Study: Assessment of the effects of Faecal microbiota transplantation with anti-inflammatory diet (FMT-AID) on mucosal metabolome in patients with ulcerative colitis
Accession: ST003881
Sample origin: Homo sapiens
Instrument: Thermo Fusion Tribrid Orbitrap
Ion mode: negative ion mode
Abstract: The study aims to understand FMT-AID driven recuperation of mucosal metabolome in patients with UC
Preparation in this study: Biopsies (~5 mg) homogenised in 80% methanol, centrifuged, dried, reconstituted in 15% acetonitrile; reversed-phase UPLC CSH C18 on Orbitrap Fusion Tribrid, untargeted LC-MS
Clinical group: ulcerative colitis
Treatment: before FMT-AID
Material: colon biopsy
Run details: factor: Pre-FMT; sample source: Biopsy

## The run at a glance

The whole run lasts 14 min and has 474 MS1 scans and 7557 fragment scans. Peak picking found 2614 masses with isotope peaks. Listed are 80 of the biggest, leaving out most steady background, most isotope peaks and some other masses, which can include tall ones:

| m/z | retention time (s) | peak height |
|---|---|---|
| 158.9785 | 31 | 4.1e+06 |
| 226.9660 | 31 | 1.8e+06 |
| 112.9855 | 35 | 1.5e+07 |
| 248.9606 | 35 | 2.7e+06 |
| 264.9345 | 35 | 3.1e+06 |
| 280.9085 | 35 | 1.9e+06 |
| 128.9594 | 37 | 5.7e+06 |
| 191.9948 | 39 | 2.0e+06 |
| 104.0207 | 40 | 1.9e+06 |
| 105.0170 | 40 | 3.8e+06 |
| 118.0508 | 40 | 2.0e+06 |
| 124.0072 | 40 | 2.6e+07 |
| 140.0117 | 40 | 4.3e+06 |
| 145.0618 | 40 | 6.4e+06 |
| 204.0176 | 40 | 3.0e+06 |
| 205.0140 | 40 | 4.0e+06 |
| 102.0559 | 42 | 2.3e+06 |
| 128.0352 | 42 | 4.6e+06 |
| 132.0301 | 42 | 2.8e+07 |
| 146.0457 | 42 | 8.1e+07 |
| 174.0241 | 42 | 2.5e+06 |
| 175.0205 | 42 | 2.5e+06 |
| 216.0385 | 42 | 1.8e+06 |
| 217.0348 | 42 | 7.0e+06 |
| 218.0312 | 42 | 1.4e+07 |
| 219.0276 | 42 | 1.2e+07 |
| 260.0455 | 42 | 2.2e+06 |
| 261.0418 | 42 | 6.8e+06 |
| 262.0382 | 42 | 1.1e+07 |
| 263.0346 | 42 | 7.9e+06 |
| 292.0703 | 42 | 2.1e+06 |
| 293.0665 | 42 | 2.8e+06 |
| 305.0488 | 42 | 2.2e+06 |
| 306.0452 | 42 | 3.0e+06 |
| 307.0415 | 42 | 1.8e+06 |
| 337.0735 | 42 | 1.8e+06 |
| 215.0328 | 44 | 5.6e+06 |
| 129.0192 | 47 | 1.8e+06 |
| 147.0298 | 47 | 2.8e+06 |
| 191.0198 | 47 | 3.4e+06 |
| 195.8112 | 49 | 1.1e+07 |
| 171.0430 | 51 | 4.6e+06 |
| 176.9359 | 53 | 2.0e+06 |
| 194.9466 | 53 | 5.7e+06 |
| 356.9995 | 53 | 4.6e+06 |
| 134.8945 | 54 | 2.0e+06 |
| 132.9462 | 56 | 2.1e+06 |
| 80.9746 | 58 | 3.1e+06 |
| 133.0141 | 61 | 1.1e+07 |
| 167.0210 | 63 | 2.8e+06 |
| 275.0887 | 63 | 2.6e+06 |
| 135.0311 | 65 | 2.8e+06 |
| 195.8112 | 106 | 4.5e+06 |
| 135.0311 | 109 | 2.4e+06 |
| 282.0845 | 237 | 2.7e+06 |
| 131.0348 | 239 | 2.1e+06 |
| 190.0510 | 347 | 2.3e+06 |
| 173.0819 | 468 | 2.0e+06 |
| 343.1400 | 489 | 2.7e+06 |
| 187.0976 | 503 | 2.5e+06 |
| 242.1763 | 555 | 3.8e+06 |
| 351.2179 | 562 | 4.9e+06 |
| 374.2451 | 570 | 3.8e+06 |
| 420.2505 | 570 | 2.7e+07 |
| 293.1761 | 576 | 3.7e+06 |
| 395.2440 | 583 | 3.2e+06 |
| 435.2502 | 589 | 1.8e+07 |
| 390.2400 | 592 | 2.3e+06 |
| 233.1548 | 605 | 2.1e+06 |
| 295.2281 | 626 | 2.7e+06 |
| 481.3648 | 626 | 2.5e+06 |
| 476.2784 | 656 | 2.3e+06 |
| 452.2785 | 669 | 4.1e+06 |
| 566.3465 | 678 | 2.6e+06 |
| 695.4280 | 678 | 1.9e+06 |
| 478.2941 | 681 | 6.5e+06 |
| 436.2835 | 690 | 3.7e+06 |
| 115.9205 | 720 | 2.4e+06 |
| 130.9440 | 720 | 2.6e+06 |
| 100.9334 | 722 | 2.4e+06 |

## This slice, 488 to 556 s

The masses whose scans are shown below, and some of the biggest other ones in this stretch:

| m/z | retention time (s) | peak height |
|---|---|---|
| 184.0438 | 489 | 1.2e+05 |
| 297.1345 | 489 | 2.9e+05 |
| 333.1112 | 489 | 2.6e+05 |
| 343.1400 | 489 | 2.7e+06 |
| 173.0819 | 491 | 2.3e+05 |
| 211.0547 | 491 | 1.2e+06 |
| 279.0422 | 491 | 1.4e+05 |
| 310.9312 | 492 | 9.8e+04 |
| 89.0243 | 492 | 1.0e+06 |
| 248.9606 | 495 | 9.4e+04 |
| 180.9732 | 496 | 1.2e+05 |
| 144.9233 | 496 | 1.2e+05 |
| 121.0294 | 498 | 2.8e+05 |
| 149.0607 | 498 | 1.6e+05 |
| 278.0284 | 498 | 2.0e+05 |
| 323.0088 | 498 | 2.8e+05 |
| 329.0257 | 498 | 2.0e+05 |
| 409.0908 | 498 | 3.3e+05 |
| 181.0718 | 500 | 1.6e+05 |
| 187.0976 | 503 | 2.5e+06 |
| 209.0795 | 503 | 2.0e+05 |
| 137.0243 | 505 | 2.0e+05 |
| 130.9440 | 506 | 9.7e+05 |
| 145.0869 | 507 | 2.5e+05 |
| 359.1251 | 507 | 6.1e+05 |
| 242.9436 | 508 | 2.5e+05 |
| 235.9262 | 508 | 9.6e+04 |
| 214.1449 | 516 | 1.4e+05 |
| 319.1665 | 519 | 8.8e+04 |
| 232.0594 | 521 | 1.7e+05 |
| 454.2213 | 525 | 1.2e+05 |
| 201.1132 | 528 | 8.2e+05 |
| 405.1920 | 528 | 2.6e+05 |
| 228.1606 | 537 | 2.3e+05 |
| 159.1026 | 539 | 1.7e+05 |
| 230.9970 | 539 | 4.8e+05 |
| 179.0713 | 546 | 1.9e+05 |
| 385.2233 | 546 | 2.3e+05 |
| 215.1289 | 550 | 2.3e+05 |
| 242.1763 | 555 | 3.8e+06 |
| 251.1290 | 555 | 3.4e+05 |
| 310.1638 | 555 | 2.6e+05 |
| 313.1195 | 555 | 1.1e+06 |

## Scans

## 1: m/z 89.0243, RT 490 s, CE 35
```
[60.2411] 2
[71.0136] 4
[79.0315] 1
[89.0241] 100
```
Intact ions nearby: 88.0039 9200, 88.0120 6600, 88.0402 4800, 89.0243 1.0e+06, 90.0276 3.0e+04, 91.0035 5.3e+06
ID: C3H5O3-; most likely C3H6O3 as [M-H]-. No structure assigned. This scan alone may not settle the call. Confidence 0.73.
Ranked candidates for C3H6O3 [M-H]-: 24% Dihydroxyacetone, O=C(CO)CO | 76% not listed
Peak formulas, by exact mass: m/z 89.0241 C3H5O3- (precursor) | m/z 71.0136 C3H3O2- loss of H2O

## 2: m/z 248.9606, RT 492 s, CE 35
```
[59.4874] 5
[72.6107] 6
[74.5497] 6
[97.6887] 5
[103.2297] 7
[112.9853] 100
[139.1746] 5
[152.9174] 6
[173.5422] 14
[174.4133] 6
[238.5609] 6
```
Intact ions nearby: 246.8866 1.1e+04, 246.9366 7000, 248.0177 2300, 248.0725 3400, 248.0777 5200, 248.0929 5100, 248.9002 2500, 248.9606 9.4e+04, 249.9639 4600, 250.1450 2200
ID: Reads as inorganic or metal-containing ion. This scan alone may not settle the call. Confidence 0.78.

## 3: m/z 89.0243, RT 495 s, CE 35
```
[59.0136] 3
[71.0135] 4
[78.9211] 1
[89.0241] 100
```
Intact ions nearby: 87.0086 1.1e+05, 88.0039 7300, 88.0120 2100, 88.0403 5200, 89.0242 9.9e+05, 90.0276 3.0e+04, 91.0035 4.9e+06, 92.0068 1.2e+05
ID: Tentative composition C3H5O3-. Confidence 0.89.
Ranked candidates for C3H6O3 [M-H]-: 36% Glyceraldehyde, O=CC(O)CO | 8% 2-(hydroxymethyl)oxiran-2-ol, OCC1(O)CO1 | 5% 3-(hydroxymethyl)oxiran-2-ol, OCC1OC1O | 51% not listed
Peak formulas, by exact mass: m/z 89.0241 C3H5O3- (precursor) | m/z 71.0135 C3H3O2- loss of H2O | m/z 59.0136 C2H3O2- loss of CH2O

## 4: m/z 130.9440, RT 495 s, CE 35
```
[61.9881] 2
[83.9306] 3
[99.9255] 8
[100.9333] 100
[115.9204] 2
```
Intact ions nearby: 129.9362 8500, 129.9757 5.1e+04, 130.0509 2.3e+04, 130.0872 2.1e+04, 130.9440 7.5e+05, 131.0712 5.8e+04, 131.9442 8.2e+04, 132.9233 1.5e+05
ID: Reads as inorganic or metal-containing ion. Confidence 0.80.

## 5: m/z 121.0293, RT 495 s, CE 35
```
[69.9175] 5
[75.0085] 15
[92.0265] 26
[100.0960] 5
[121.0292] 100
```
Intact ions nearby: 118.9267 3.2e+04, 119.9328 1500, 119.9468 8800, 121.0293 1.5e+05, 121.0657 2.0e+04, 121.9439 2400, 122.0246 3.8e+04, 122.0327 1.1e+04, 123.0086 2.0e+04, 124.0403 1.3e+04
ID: Tentative composition C7H5O2-. Confidence 0.54.
Ranked candidates for C7H6O2 [M-H]-: 32% 4-hydroxybenzaldehyde, O=Cc1ccc(O)cc1 | 68% not listed
Peak formulas, by exact mass: m/z 121.0292 C7H5O2- (precursor) | m/z 92.0265 C6H4O-•

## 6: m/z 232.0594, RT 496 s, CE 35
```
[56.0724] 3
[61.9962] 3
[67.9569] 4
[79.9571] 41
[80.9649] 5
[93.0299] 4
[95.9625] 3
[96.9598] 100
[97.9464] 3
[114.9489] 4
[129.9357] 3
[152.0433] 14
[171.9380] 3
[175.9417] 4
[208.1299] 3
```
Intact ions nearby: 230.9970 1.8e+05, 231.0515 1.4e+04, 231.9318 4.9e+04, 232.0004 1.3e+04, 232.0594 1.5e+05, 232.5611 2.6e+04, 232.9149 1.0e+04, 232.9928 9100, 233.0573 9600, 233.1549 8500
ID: Reads as inorganic or metal-containing ion. Confidence 0.80.

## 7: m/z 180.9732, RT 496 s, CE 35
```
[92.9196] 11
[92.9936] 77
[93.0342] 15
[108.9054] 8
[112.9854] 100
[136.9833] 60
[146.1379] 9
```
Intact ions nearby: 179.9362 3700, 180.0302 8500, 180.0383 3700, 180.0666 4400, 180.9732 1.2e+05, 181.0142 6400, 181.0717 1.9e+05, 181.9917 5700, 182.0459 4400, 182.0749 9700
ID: [M-H+HCOONa]- of C2HF3O2; best candidate, uncertain: Trifluoroacetic acid, O=C(O)C(F)(F)F. This ion alone may not settle the call. Confidence 0.67. The spectrum may be mixed.
Peak formulas, by exact mass: m/z 136.9833 C2HF3NaO2- loss of CO2 | m/z 112.9854 C2F3O2- loss of CHNaO2

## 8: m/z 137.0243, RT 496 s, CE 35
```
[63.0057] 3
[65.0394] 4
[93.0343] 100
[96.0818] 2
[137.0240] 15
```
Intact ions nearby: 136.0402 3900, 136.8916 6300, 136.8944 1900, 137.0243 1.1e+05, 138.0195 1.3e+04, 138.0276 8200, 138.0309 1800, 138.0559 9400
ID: [M-H]- of C7H6O3; best candidate, uncertain: Salicylic acid, O=C(O)c1ccccc1O. Confidence 0.55.
Ranked candidates for C7H6O3 [M-H]-: 55% Salicylic acid, O=C(O)c1ccccc1O | 8% 3-hydroxybenzoic acid, O=C(O)c1cccc(O)c1 | 6% 4-oxocyclohexa-2,5-diene-1-carboxylic acid, O=C1C=CC(C(=O)O)C=C1 | 31% not listed
Peak formulas, by exact mass: m/z 137.0240 C7H5O3- (precursor) | m/z 93.0343 C6H5O- loss of CO2

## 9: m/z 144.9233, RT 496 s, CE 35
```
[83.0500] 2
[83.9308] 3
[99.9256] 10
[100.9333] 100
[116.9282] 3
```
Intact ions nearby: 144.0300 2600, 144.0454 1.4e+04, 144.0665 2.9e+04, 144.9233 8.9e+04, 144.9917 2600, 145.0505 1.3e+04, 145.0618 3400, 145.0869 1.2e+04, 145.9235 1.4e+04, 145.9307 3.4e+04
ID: Reads as inorganic or metal-containing ion. Confidence 0.80.

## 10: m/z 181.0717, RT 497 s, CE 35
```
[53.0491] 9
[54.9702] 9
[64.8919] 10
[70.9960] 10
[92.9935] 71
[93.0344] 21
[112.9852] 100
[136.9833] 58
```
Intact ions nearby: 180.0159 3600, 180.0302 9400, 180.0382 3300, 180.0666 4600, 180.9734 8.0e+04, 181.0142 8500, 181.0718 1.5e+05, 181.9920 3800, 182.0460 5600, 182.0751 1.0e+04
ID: Tentative composition C6H13O6-. Some main peaks are unassigned, so the spectrum may be mixed.

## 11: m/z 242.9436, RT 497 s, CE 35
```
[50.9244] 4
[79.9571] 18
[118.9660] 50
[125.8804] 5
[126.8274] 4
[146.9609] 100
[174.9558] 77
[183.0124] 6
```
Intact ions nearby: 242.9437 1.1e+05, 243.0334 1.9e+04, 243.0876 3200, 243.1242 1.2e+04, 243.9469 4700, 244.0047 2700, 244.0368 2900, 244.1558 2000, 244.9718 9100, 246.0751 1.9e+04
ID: Reads as inorganic or metal-containing ion. This scan alone may not settle the call. Confidence 0.78.

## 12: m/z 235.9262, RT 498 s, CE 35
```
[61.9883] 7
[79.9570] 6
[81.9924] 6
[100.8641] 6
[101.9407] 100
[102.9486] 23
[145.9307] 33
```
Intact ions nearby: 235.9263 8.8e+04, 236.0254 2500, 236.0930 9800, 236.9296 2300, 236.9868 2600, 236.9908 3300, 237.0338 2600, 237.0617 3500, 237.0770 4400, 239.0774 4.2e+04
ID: Reads as inorganic or metal-containing ion. Confidence 0.80.

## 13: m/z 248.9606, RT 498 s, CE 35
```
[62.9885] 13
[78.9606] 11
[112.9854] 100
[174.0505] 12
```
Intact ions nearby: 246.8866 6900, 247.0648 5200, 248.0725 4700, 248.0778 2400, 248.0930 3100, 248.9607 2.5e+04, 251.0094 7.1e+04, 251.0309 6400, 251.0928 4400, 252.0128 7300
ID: Reads as inorganic or metal-containing ion. Confidence 0.65.

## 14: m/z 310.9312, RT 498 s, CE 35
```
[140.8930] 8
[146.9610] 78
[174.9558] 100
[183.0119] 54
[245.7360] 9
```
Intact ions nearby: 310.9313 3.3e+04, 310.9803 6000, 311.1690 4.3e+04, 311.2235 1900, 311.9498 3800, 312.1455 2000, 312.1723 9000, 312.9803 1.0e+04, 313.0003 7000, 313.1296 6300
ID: Reads as inorganic or metal-containing ion. Confidence 0.80. The spectrum may be mixed.

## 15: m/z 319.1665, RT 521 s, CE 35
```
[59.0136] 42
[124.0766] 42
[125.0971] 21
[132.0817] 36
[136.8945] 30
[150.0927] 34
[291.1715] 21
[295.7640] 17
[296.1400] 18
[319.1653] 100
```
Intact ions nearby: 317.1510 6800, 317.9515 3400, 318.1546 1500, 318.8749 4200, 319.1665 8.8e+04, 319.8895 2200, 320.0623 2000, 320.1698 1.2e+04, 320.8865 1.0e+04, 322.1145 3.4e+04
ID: Tentative composition C17H23N2O4-. Confidence 0.68.
Peak formulas, by exact mass: m/z 319.1653 C17H23N2O4- (precursor) | m/z 291.1715 C16H23N2O3- loss of CO | m/z 150.0927 C9H12NO- loss of C8H11NO3 | m/z 132.0817 C9H10N- loss of C8H13NO4 | m/z 125.0971 C8H13O- loss of C9H10N2O3 | m/z 124.0766 C7H10NO- loss of C10H13NO3 | m/z 59.0136 C2H3O2-

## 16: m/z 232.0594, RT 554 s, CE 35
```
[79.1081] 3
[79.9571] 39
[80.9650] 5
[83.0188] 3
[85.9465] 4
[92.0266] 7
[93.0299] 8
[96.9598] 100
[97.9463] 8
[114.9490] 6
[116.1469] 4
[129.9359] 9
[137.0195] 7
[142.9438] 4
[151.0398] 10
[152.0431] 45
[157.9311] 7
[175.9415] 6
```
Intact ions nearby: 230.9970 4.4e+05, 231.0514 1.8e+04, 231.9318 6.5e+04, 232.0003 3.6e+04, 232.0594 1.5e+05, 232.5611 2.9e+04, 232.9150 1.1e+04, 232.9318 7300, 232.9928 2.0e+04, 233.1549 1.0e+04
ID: Reads as inorganic or metal-containing ion. This scan alone may not settle the call. Confidence 0.78.

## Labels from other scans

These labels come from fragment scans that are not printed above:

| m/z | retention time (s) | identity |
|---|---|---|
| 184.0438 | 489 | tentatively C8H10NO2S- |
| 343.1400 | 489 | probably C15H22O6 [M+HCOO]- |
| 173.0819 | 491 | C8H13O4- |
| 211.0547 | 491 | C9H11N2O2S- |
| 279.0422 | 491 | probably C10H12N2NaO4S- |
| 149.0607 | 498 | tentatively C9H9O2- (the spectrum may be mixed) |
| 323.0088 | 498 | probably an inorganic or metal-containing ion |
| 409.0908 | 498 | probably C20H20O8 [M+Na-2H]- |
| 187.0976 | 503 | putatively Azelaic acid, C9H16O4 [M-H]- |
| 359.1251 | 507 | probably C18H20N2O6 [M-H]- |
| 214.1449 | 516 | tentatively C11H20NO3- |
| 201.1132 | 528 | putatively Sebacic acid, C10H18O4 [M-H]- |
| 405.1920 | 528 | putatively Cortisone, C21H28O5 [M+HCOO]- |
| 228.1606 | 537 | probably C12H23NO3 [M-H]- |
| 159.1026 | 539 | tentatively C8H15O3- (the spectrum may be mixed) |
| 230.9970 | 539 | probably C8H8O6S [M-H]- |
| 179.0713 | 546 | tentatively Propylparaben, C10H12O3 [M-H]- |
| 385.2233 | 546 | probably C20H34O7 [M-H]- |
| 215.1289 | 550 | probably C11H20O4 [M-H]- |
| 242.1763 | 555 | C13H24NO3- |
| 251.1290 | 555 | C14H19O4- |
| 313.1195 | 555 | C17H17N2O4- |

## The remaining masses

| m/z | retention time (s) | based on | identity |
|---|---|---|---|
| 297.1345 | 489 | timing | probably [M-H]- of the molecule that gives 343.1400 (C15H22O6) |
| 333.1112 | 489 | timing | probably [M+Cl]- of the molecule that gives 343.1400 (C15H22O6) |
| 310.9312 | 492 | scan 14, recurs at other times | probably an inorganic or metal-containing ion (perhaps background, or a peak's tail) |
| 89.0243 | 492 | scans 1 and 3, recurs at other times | probably C3H6O3 [M-H]- (perhaps background, or a peak's tail) |
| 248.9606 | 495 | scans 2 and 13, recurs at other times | probably an inorganic or metal-containing ion (perhaps background, or a peak's tail) |
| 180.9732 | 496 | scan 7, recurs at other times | tentatively Trifluoroacetic acid, C2HF3O2 [M-H+HCOONa]- (the spectrum may be mixed), usually a lab contaminant (perhaps background, or a peak's tail) |
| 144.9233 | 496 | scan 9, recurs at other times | probably an inorganic or metal-containing ion (perhaps background, or a peak's tail) |
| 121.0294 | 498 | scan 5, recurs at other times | tentatively C7H5O2- (perhaps background, or a peak's tail) |
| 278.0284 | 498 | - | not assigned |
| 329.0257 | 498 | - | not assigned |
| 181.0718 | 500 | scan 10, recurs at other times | tentatively C6H13O6- (the spectrum may be mixed) (perhaps background, or a peak's tail) |
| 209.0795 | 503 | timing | probably [M+Na-2H]- of the molecule that gives 187.0976 (putatively Azelaic acid) |
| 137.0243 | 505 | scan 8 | tentatively Salicylic acid, C7H6O3 [M-H]- |
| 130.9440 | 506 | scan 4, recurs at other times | probably an inorganic or metal-containing ion (perhaps background, or a peak's tail) |
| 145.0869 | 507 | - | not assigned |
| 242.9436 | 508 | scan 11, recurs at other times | probably an inorganic or metal-containing ion (perhaps background, or a peak's tail) |
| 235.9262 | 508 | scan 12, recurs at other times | probably an inorganic or metal-containing ion (perhaps background, or a peak's tail) |
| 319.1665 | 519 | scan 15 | tentatively C17H23N2O4- |
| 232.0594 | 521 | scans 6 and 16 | probably an inorganic or metal-containing ion |
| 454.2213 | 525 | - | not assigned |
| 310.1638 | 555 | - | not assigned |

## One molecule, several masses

- At 489 s, 3 masses probably come from one molecule, C15H22O6: 343.1400 [M+HCOO]-, 297.1345 [M-H]- and 333.1112 [M+Cl]-.
- At 503 s, 2 masses probably come from one molecule, putatively Azelaic acid (C9H16O4): 187.0976 [M-H]- and 209.0795 [M+Na-2H]-.